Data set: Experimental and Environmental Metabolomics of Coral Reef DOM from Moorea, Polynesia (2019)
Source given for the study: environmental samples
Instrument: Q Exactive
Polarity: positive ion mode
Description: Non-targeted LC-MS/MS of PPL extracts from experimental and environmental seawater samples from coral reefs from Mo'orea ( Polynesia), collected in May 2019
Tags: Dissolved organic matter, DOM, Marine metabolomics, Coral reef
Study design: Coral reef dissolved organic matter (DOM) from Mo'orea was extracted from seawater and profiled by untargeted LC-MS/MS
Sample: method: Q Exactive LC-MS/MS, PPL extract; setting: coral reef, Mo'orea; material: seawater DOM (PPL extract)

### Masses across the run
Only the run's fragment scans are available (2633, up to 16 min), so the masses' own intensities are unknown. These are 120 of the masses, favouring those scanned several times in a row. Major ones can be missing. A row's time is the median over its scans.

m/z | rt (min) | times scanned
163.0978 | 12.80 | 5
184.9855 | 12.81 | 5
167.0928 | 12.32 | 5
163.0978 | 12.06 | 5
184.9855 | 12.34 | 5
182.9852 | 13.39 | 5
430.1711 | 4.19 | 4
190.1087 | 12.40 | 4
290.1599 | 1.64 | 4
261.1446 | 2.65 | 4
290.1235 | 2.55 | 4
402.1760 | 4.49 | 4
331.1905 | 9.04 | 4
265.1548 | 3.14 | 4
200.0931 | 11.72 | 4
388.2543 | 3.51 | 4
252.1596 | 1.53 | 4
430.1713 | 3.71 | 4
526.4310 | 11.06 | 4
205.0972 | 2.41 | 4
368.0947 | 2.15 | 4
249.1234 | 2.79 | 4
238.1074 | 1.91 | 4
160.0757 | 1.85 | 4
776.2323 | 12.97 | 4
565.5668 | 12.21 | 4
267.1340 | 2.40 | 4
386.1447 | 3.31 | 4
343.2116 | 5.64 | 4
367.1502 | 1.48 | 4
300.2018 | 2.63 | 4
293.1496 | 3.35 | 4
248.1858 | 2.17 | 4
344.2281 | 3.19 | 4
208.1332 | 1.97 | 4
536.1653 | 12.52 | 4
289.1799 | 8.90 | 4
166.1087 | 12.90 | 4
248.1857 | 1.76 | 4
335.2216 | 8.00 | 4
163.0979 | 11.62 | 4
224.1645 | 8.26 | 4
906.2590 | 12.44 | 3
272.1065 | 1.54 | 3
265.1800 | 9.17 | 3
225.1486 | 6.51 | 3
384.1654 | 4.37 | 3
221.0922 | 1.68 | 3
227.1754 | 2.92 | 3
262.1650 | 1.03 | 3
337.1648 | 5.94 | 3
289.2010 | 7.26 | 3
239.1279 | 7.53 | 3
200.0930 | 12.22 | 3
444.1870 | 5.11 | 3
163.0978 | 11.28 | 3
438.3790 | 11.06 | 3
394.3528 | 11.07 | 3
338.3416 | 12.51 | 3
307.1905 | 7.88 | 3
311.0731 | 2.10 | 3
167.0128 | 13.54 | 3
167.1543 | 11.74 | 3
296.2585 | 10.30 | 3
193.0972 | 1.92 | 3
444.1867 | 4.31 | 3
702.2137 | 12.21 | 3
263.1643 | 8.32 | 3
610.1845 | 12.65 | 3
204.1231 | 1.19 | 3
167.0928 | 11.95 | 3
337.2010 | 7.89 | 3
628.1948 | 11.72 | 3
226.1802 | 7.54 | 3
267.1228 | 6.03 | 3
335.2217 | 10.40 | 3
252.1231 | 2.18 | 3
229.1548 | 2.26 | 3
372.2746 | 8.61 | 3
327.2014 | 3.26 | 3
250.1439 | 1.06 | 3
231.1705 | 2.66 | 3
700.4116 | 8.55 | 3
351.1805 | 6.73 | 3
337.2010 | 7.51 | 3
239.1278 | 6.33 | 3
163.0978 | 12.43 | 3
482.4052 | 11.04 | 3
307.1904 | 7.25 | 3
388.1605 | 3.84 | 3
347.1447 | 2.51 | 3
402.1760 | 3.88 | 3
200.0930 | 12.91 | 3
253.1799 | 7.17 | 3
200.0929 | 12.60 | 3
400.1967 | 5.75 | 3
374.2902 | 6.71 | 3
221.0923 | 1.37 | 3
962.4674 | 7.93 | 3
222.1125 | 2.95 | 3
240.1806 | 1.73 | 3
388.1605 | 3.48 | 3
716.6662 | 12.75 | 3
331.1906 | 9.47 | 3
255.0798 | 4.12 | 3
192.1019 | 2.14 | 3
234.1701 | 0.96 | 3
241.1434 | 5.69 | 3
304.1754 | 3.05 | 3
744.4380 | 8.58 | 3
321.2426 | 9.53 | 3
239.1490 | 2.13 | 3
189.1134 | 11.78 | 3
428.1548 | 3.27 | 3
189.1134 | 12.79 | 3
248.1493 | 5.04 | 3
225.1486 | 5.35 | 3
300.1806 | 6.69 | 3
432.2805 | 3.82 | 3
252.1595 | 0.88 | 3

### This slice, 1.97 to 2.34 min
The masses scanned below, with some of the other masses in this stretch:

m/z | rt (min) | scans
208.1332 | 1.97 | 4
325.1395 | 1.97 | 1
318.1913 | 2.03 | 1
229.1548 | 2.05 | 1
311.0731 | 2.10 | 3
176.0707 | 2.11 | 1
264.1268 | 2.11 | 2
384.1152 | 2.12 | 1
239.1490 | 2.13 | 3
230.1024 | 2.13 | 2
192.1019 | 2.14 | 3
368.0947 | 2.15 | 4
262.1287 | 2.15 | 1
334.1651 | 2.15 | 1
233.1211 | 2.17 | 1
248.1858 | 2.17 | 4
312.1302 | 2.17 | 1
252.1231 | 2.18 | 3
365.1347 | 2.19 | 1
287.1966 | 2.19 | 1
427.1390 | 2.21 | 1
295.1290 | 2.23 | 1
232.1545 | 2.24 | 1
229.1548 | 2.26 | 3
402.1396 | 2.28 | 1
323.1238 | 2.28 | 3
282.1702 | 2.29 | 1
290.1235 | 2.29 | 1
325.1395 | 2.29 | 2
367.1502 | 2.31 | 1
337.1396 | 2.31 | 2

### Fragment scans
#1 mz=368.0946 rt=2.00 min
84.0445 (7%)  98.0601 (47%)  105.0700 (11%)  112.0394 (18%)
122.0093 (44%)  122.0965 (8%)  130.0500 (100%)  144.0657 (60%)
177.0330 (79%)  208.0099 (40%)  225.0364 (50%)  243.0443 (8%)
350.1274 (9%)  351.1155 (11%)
C12H22N3O6S2+; most likely C12H21N3O6S2 as [M+H]+. No structure assigned. Confidence 0.94. Likely class: Carboxylic acids and derivatives.
Ranked candidates for C12H21N3O6S2 [M+H]+:
CNC(CCC(=O)NC(CSSC)C(=O)NCC(=O)O)C(=O)O (in silico): 0.21
something else: 0.79
Assigned peaks:
84.0445 C4H6NO+
98.0601 C5H8NO+
105.0700 C8H9+
112.0394 C5H6NO2+
122.0965 C8H12N+
130.0500 C5H8NO3+
144.0657 C6H10NO3+
177.0330 C5H9N2O3S+ (loss of C7H13NO3S)
208.0099 C6H10NO3S2+ (loss of C6H12N2O3)
225.0364 C6H13N2O3S2+ (loss of C6H9NO3)
243.0443 C9H11N2O4S+

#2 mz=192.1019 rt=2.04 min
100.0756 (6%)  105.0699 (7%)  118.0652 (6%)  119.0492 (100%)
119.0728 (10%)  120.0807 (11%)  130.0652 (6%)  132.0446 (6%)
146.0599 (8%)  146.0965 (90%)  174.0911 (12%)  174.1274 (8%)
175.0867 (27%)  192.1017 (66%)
Composition C11H14NO2+; not identified further. Possibly formed in the source. Confidence 1.00.
Assigned peaks:
100.0756 C5H10NO+ (loss of C6H4O)
105.0699 C8H9+ (loss of C3H5NO2)
118.0652 C8H8N+ (loss of C3H6O2)
119.0492 C8H7O+ (loss of C3H7NO)
120.0807 C8H10N+ (loss of C3H4O2)
130.0652 C9H8N+ (loss of C2H6O2)
132.0446 C8H6NO+ (loss of C3H8O)
146.0599 C9H8NO+ (loss of C2H6O)
146.0965 C10H12N+ (loss of CH2O2)
174.0911 C11H12NO+ (loss of H2O)
192.1017 precursor

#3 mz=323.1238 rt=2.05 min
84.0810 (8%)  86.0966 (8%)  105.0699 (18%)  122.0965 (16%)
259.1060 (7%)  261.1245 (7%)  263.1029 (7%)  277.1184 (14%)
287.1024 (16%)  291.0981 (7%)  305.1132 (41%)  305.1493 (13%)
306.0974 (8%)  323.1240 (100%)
Composition C15H19N2O6+; not identified further. Confidence 0.95.
Assigned peaks:
84.0810 C5H10N+
86.0966 C5H12N+
105.0699 C8H9+
122.0965 C8H12N+
259.1060 C11H17NO6+•
263.1029 C13H15N2O4+ (loss of C2H4O2)
277.1184 C14H17N2O4+ (loss of CH2O2)
287.1024 C15H15N2O4+ (loss of 2 H2O)
291.0981 C14H15N2O5+ (loss of CH4O)
305.1132 C15H17N2O5+ (loss of H2O)
306.0974 C15H16NO6+ (loss of NH3)
323.1240 precursor

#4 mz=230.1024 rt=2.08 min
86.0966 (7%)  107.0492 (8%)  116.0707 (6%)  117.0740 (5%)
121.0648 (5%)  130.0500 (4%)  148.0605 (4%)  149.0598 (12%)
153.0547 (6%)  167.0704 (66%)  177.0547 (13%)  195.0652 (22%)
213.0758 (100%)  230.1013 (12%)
Composition C10H16NO5+; not identified further. Confidence 1.00.
Assigned peaks:
86.0966 C5H12N+ (loss of C5H4O5)
107.0492 C7H7O+ (loss of C3H9NO4)
116.0707 C5H10NO2+ (loss of C5H6O3)
121.0648 C8H9O+ (loss of C2H7NO4)
130.0500 C5H8NO3+ (loss of C5H8O2)
149.0598 C9H9O2+
153.0547 C8H9O3+ (loss of C2H7NO2)
167.0704 C9H11O3+ (loss of CH5NO2)
177.0547 C10H9O3+ (loss of 2 H2O + NH3)
195.0652 C10H11O4+ (loss of H2O + NH3)
213.0758 C10H13O5+ (loss of NH3)
230.1013 precursor

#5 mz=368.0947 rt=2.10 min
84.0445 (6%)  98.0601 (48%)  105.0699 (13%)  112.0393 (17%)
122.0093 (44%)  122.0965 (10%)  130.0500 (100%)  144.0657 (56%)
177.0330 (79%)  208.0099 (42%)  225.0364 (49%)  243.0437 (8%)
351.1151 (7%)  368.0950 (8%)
C12H22N3O6S2+; most likely C12H21N3O6S2 as [M+H]+. No structure assigned. Confidence 0.94. Likely class: Carboxylic acids and derivatives.
Ranked candidates for C12H21N3O6S2 [M+H]+:
CNC(CCC(=O)NC(CSSC)C(=O)NCC(=O)O)C(=O)O (in silico): 0.21
something else: 0.79
Assigned peaks:
84.0445 C4H6NO+
98.0601 C5H8NO+
105.0699 C8H9+
112.0393 C5H6NO2+
122.0965 C8H12N+
130.0500 C5H8NO3+
144.0657 C6H10NO3+
177.0330 C5H9N2O3S+ (loss of C7H13NO3S)
208.0099 C6H10NO3S2+ (loss of C6H12N2O3)
225.0364 C6H13N2O3S2+ (loss of C6H9NO3)
243.0437 C9H11N2O4S+
368.0950 precursor

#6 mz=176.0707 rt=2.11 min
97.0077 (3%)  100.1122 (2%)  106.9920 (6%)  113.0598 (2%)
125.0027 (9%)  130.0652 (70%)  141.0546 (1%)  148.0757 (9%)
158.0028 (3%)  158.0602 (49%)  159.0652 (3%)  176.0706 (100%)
C10H10NO2+; most likely C10H9NO2 as [M+H]+. No structure assigned. Confidence 0.93.
Assigned peaks:
130.0652 C9H8N+ (loss of CH2O2)
148.0757 C9H10NO+ (loss of CO)
158.0602 C10H8NO+ (loss of H2O)
176.0706 precursor

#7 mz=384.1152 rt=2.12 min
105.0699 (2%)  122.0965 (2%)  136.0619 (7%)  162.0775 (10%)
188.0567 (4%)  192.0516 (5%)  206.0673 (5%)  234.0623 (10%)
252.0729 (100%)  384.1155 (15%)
C14H17N5O8, seen as [M+H]+. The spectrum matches S-N6-succinyladenosine, O=C(O)CC(Nc1ncnc2c1ncn2C1OC(CO)C(O)C1O)C(=O)O (MSI level 2).
Assigned peaks:
136.0619 C5H6N5+ protonated adenine
162.0775 C7H8N5+
188.0567 C8H6N5O+ (loss of C6H12O7)
192.0516 C7H6N5O2+ (loss of C7H12O6)
206.0673 C8H8N5O2+ (loss of C6H10O6)
234.0623 C9H8N5O3+ (loss of C5H10O5)
252.0729 C9H10N5O4+ (*n1cnc2c(NC(CC(=O)O)C(=O)O)ncnc21)
384.1155 precursor

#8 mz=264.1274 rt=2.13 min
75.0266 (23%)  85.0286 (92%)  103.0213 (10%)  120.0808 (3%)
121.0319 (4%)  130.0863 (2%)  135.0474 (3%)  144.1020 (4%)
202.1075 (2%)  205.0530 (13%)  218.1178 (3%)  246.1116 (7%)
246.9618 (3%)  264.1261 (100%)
Composition C11H22NO4S+; not identified further. Confidence 0.96. Likely class: Fatty Acyls.
Assigned peaks:
75.0266 C3H7S+ (loss of C8H15NO4)
85.0286 C4H5O2+ (loss of C7H17NO2S)
103.0213 C4H7OS+ (loss of C7H15NO3)
121.0319 C4H9O2S+ (loss of C7H13NO2)
144.1020 C7H14NO2+ (loss of C4H8O2S)
205.0530 C8H13O4S+ (loss of C3H9N)
264.1261 precursor

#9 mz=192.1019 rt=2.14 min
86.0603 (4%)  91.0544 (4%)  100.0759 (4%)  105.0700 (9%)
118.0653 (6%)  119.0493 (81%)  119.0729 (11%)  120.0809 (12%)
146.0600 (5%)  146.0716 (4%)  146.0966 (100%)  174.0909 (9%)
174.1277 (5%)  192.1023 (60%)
Composition C11H14NO2+; not identified further. Confidence 1.00.
Assigned peaks:
86.0603 C4H8NO+ (loss of C7H6O)
91.0544 C7H7+ (loss of C4H7NO2)
100.0759 C5H10NO+ (loss of C6H4O)
105.0700 C8H9+ (loss of C3H5NO2)
118.0653 C8H8N+ (loss of C3H6O2)
119.0493 C8H7O+ (loss of C3H7NO)
119.0729 C8H9N+•
120.0809 C8H10N+ (loss of C3H4O2)
146.0600 C9H8NO+ (loss of C2H6O)
146.0966 C10H12N+ (loss of CH2O2)
174.0909 C11H12NO+ (loss of H2O)
192.1023 precursor

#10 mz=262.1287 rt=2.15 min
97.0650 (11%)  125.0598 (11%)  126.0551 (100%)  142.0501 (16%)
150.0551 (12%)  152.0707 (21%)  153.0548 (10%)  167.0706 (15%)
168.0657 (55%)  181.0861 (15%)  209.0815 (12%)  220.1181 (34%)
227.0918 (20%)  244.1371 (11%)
Composition C11H20NO6+; not identified further. Confidence 1.00.
Assigned peaks:
97.0650 C6H9O+ (loss of C5H11NO5)
125.0598 C7H9O2+ (loss of C4H11NO4)
126.0551 C6H8NO2+ (loss of C5H12O4)
142.0501 C6H8NO3+ (loss of C5H12O3)
150.0551 C8H8NO2+
152.0707 C8H10NO2+
153.0548 C8H9O3+
167.0706 C9H11O3+
168.0657 C8H10NO3+
181.0861 C10H13O3+
209.0815 C11H13O4+ (loss of 2 H2O + NH3)
220.1181 C9H18NO5+ (loss of C2H2O)
227.0918 C11H15O5+ (loss of H2O + NH3)

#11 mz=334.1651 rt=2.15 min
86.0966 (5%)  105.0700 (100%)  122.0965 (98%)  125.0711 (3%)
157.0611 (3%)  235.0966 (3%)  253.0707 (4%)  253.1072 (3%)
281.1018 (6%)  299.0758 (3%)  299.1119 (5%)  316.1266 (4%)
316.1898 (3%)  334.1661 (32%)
C18H24NO5+; most likely C18H23NO5 as [M+H]+. No structure assigned. Confidence 0.80.
Assigned peaks:
86.0966 C5H12N+
105.0700 C8H9+
122.0965 C8H12N+
334.1661 precursor

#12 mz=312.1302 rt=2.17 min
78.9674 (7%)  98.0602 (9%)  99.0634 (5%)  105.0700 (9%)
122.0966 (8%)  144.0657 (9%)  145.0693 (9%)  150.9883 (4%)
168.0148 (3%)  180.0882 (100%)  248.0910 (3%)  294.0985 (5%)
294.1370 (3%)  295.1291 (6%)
C12H18N5O5+; most likely C12H17N5O5 as [M+H]+. No structure assigned. Confidence 0.74. Likely class: Purine nucleosides.
Assigned peaks:
98.0602 C5H8NO+
105.0700 C8H9+
122.0966 C8H12N+ (loss of C4H6N4O5)
144.0657 C6H10NO3+ (loss of C6H8N4O2)
180.0882 C7H10N5O+ (loss of C5H8O4)

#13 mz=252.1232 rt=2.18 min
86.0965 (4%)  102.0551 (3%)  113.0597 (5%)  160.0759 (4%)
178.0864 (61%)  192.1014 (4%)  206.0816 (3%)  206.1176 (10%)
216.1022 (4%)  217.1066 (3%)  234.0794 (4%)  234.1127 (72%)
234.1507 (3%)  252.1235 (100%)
C13H18NO4+; most likely C13H17NO4 as [M+H]+. No structure assigned. Confidence 0.88.
Assigned peaks:
86.0965 C5H12N+ (loss of C8H6O4)
102.0551 C4H8NO2+ (loss of C9H10O2)
113.0597 C6H9O2+ (loss of C7H9NO2)
160.0759 C10H10NO+ (loss of C3H8O3)
178.0864 C10H12NO2+ (loss of C3H6O2)
192.1014 C11H14NO2+ (loss of C2H4O2)
206.0816 C11H12NO3+ (loss of C2H6O)
206.1176 C12H16NO2+ (loss of CH2O2)
216.1022 C13H14NO2+ (loss of 2 H2O)
234.1127 C13H16NO3+ (loss of H2O)
252.1235 precursor

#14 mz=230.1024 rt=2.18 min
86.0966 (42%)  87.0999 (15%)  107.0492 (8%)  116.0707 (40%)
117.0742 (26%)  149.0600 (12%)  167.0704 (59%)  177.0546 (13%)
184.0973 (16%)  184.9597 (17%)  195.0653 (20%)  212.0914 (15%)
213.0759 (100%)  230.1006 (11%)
Composition C10H16NO5+; not identified further. Confidence 1.00.
Assigned peaks:
86.0966 C5H12N+ (loss of C5H4O5)
107.0492 C7H7O+ (loss of C3H9NO4)
116.0707 C5H10NO2+ (loss of C5H6O3)
149.0600 C9H9O2+
167.0704 C9H11O3+ (loss of CH5NO2)
177.0546 C10H9O3+ (loss of 2 H2O + NH3)
184.0973 C9H14NO3+ (loss of CH2O2)
195.0653 C10H11O4+ (loss of H2O + NH3)
212.0914 C10H14NO4+ (loss of H2O)
213.0759 C10H13O5+ (loss of NH3)
230.1006 precursor

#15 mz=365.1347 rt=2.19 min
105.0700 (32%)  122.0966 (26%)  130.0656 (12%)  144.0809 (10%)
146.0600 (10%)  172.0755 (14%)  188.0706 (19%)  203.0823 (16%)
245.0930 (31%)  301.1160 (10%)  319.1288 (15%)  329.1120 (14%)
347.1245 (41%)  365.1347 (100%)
Composition C17H21N2O7+; not identified further. Confidence 0.90.
Assigned peaks:
105.0700 C8H9+
122.0966 C8H12N+
130.0656 C9H8N+
144.0809 C10H10N+
146.0600 C9H8NO+
172.0755 C11H10NO+ (loss of C6H11NO6)
188.0706 C11H10NO2+ (loss of C6H11NO5)
203.0823 C11H11N2O2+ (loss of C6H10O5)
245.0930 C13H13N2O3+ (loss of C4H8O4)
301.1160 C13H19NO7+•
319.1288 C16H19N2O5+ (loss of CH2O2)
347.1245 C17H19N2O6+ (loss of H2O)
365.1347 precursor

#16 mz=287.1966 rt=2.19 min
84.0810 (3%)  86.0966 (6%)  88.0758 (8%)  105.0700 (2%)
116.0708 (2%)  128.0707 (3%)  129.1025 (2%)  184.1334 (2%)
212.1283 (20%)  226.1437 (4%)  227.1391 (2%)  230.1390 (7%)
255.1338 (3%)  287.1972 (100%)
Ion formula probably C14H27N2O4+. Confidence 0.60.
Assigned peaks:
84.0810 C5H10N+
86.0966 C5H12N+
88.0758 C4H10NO+ (loss of C10H17NO3)
105.0700 C8H9+
116.0708 C5H10NO2+ (loss of C9H17NO2)
128.0707 C6H10NO2+ (loss of C8H17NO2)
129.1025 C6H13N2O+ (loss of C8H14O3)
184.1334 C10H18NO2+ (loss of C4H9NO2)
212.1283 C11H18NO3+ (loss of C3H9NO)
226.1437 C12H20NO3+ (loss of C2H7NO)
227.1391 C11H19N2O3+ (loss of C3H8O)
230.1390 C11H20NO4+ (loss of C3H7N)
287.1972 precursor

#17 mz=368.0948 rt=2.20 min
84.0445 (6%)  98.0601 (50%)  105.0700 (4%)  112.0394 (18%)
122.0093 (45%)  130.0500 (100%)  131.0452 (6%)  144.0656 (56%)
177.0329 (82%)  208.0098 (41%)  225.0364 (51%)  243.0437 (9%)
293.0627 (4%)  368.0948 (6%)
C12H22N3O6S2+; most likely C12H21N3O6S2 as [M+H]+. No structure assigned. Confidence 0.94.
Ranked candidates for C12H21N3O6S2 [M+H]+:
CNC(CCC(=O)NC(CSSC)C(=O)NCC(=O)O)C(=O)O (in silico): 0.21
something else: 0.79
Assigned peaks:
84.0445 C4H6NO+
98.0601 C5H8NO+
105.0700 C8H9+
112.0394 C5H6NO2+
130.0500 C5H8NO3+
131.0452 C4H7N2O3+
144.0656 C6H10NO3+
177.0329 C5H9N2O3S+ (loss of C7H13NO3S)
208.0098 C6H10NO3S2+ (loss of C6H12N2O3)
225.0364 C6H13N2O3S2+ (loss of C6H9NO3)
243.0437 C9H11N2O4S+
293.0627 C10H17N2O4S2+ (loss of C2H5NO2)
368.0948 precursor

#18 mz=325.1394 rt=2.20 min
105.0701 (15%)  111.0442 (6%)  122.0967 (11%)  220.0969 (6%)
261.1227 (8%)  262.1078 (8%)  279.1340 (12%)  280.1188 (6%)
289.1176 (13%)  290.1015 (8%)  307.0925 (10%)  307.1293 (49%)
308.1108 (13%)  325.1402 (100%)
Composition C15H21N2O6+; not identified further. Confidence 0.99.
Assigned peaks:
105.0701 C8H9+
111.0442 C6H7O2+
122.0967 C8H12N+
220.0969 C12H14NO3+ (loss of C3H7NO3)
261.1227 C14H17N2O3+ (loss of CH2O2 + H2O)
262.1078 C14H16NO4+ (loss of CH5NO2)
279.1340 C14H19N2O4+ (loss of CH2O2)
280.1188 C14H18NO5+ (loss of CH3NO)
289.1176 C15H17N2O4+ (loss of 2 H2O)
307.1293 C15H19N2O5+ (loss of H2O)
325.1402 precursor

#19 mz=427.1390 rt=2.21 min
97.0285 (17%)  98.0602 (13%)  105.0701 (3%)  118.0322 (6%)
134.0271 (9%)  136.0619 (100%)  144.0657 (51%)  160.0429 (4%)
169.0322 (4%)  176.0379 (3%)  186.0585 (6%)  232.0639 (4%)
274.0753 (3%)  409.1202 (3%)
C16H23N6O6S+; most likely C16H22N6O6S as [M+H]+. No structure assigned. Confidence 0.96. Likely class: 5'-deoxyribonucleosides.
Ranked candidates for C16H22N6O6S [M+H]+:
CC(=O)NC(CCSCC1OC(n2cnc3c(N)ncnc32)C(O)C1O)C(=O)O (in silico): 0.21
something else: 0.79
Assigned peaks:
97.0285 C5H5O2+
98.0602 C5H8NO+
118.0322 C4H8NOS+
134.0271 C4H8NO2S+
136.0619 C5H6N5+
144.0657 C6H10NO3+
160.0429 C6H10NO2S+
186.0585 C8H12NO2S+

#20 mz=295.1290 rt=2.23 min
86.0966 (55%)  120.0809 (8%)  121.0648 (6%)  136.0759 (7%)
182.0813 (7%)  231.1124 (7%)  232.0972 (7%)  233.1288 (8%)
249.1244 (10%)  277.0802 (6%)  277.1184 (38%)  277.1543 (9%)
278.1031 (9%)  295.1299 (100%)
C14H19N2O5+; most likely C14H18N2O5 as [M+H]+. No structure assigned. Confidence 0.78.
Assigned peaks:
86.0966 C5H12N+
120.0809 C8H10N+ (loss of C6H9NO5)
121.0648 C8H9O+ (loss of C6H10N2O4)
136.0759 C8H10NO+ (loss of C6H9NO4)
182.0813 C9H12NO3+ (loss of C5H7NO2)
231.1124 C13H15N2O2+ (loss of CH2O2 + H2O)
232.0972 C13H14NO3+ (loss of CH5NO2)
233.1288 C13H17N2O2+ (loss of CH2O3)
249.1244 C13H17N2O3+ (loss of CH2O2)
277.1184 C14H17N2O4+ (loss of H2O)
278.1031 C14H16NO5+ (loss of NH3)
295.1299 precursor

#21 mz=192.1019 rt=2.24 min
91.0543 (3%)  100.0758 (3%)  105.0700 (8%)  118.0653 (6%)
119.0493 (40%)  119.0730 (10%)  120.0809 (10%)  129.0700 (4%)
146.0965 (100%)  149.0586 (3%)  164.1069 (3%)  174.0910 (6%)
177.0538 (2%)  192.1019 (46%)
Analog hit: 2-Hydroxy-N-phenylpropanamide | CC(O)C(=O)Nc1ccccc1 | [M+H]+ | delta +26.0157 | +C2H2. That gives C11H13NO2 ([M+H]+). The link is tentative.
Assigned peaks:
105.0700 C8H9+ (loss of C3H5NO2)
118.0653 C8H8N+ (loss of C3H6O2)
120.0809 C8H10N+ (loss of C3H4O2)
129.0700 C10H9+ (loss of CH5NO2)
146.0965 C10H12N+ (loss of CH2O2)
174.0910 C11H12NO+ (loss of H2O)
192.1019 precursor

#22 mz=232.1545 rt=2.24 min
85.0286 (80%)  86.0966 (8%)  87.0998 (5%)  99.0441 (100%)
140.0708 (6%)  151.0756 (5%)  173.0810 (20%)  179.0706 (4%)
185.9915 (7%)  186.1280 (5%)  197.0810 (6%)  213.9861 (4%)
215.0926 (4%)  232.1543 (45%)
Lipid: CAR 4:0 (C11H21NO4, [M+H]+).
Assigned peaks:
85.0286 C4H5O2+ (loss of C7H17NO2)
86.0966 C5H12N+ (loss of C6H10O4)
99.0441 C5H7O2+ (loss of C6H15NO2)
151.0756 C9H11O2+
173.0810 C8H13O4+ (loss of C3H9N)
232.1543 precursor

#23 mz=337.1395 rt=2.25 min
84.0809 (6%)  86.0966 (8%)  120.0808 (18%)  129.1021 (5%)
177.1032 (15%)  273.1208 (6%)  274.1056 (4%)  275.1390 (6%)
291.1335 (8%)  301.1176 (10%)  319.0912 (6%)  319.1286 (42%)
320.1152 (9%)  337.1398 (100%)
Composition C16H21N2O6+; not identified further. Confidence 0.98.
Assigned peaks:
84.0809 C5H10N+
86.0966 C5H12N+
120.0808 C8H10N+
129.1021 C6H13N2O+
177.1032 C10H13N2O+ (loss of C6H8O5)
273.1208 C12H19NO6+•
275.1390 C15H19N2O3+ (loss of CH2O3)
291.1335 C15H19N2O4+ (loss of CH2O2)
301.1176 C16H17N2O4+ (loss of 2 H2O)
319.1286 C16H19N2O5+ (loss of H2O)
337.1398 precursor

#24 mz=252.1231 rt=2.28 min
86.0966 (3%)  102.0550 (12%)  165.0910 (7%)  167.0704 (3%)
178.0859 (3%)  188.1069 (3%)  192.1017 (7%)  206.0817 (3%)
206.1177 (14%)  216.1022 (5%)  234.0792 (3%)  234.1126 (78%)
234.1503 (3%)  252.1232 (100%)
C13H18NO4+; most likely C13H17NO4 as [M+H]+. No structure assigned. Confidence 0.91.
Assigned peaks:
86.0966 C5H12N+ (loss of C8H6O4)
102.0550 C4H8NO2+ (loss of C9H10O2)
165.0910 C10H13O2+ (loss of C3H5NO2)
178.0859 C10H12NO2+ (loss of C3H6O2)
192.1017 C11H14NO2+ (loss of C2H4O2)
206.1177 C12H16NO2+ (loss of CH2O2)
216.1022 C13H14NO2+ (loss of 2 H2O)
234.1126 C13H16NO3+ (loss of H2O)
252.1232 precursor

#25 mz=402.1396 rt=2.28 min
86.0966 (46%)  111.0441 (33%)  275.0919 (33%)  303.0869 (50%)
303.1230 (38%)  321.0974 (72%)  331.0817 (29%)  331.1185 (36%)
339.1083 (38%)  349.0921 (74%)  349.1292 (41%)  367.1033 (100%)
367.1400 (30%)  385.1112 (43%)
Composition C17H24NO10+; not identified further. Confidence 0.99.
Assigned peaks:
111.0441 C6H7O2+
275.0919 C15H15O5+
303.0869 C16H15O6+
321.0974 C16H17O7+
331.0817 C17H15O7+
339.1083 C16H19O8+ (loss of CH5NO2)
349.0921 C17H17O8+ (loss of 2 H2O + NH3)
367.1033 C17H19O9+ (loss of H2O + NH3)

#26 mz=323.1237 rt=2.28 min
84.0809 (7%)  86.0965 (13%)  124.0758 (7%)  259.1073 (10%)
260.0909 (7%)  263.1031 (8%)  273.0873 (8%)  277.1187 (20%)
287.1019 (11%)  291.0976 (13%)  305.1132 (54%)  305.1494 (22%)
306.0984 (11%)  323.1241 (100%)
Composition C15H19N2O6+; not identified further. Confidence 0.96.
Assigned peaks:
84.0809 C5H10N+
86.0965 C5H12N+
124.0758 C7H10NO+ (loss of C8H9NO5)
259.1073 C14H15N2O3+ (loss of CH2O2 + H2O)
263.1031 C13H15N2O4+ (loss of C2H4O2)
273.0873 C14H13N2O4+
277.1187 C14H17N2O4+ (loss of CH2O2)
287.1019 C15H15N2O4+ (loss of 2 H2O)
291.0976 C14H15N2O5+ (loss of CH4O)
305.1132 C15H17N2O5+ (loss of H2O)
323.1241 precursor

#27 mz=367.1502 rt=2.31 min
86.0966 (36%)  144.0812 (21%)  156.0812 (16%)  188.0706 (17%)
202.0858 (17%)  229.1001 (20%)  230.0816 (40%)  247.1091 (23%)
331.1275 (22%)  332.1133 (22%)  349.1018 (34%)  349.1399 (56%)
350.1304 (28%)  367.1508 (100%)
C17H23N2O7+; most likely C17H22N2O7 as [M+H]+. No structure assigned. Confidence 0.93.
Assigned peaks:
86.0966 C5H12N+
144.0812 C10H10N+
156.0812 C11H10N+
188.0706 C11H10NO2+ (loss of C6H13NO5)
202.0858 C12H12NO2+ (loss of C5H11NO5)
230.0816 C13H12NO3+ (loss of C4H11NO4)
332.1133 C17H18NO6+ (loss of H2O + NH3)
349.1399 C17H21N2O6+ (loss of H2O)
367.1508 precursor

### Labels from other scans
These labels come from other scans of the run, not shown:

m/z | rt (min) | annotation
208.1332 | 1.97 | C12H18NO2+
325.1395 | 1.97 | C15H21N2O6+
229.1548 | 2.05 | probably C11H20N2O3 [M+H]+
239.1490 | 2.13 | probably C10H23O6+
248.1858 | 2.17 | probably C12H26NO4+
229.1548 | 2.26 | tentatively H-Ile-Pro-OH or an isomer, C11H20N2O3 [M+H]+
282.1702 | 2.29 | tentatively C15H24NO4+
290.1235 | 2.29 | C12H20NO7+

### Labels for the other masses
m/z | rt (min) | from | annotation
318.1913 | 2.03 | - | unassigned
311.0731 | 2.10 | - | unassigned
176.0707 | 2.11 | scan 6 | probably C10H9NO2 [M+H]+
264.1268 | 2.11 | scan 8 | C11H22NO4S+
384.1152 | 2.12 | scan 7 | putatively S-N6-succinyladenosine, C14H17N5O8 [M+H]+
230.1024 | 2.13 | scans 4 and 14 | C10H16NO5+
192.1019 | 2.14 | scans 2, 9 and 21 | probably C11H13NO2 [M+H]+
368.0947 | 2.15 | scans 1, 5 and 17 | probably C12H21N3O6S2 [M+H]+
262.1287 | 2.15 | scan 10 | C11H20NO6+
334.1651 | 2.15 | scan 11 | probably C18H23NO5 [M+H]+
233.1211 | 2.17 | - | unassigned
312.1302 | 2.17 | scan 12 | probably C12H17N5O5 [M+H]+
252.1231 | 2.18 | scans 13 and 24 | probably C13H17NO4 [M+H]+
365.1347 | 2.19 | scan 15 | C17H21N2O7+
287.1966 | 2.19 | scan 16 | tentatively C14H27N2O4+
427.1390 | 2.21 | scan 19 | probably C16H22N6O6S [M+H]+
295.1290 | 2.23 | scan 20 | probably C14H18N2O5 [M+H]+
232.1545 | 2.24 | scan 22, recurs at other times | CAR 4:0, C11H21NO4 [M+H]+ (perhaps background, or a peak's tail)
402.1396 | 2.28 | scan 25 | C17H24NO10+
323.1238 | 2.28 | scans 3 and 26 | C15H19N2O6+
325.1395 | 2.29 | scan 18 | C15H21N2O6+
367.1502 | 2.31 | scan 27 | probably C17H22N2O7 [M+H]+
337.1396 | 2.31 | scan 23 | C16H21N2O6+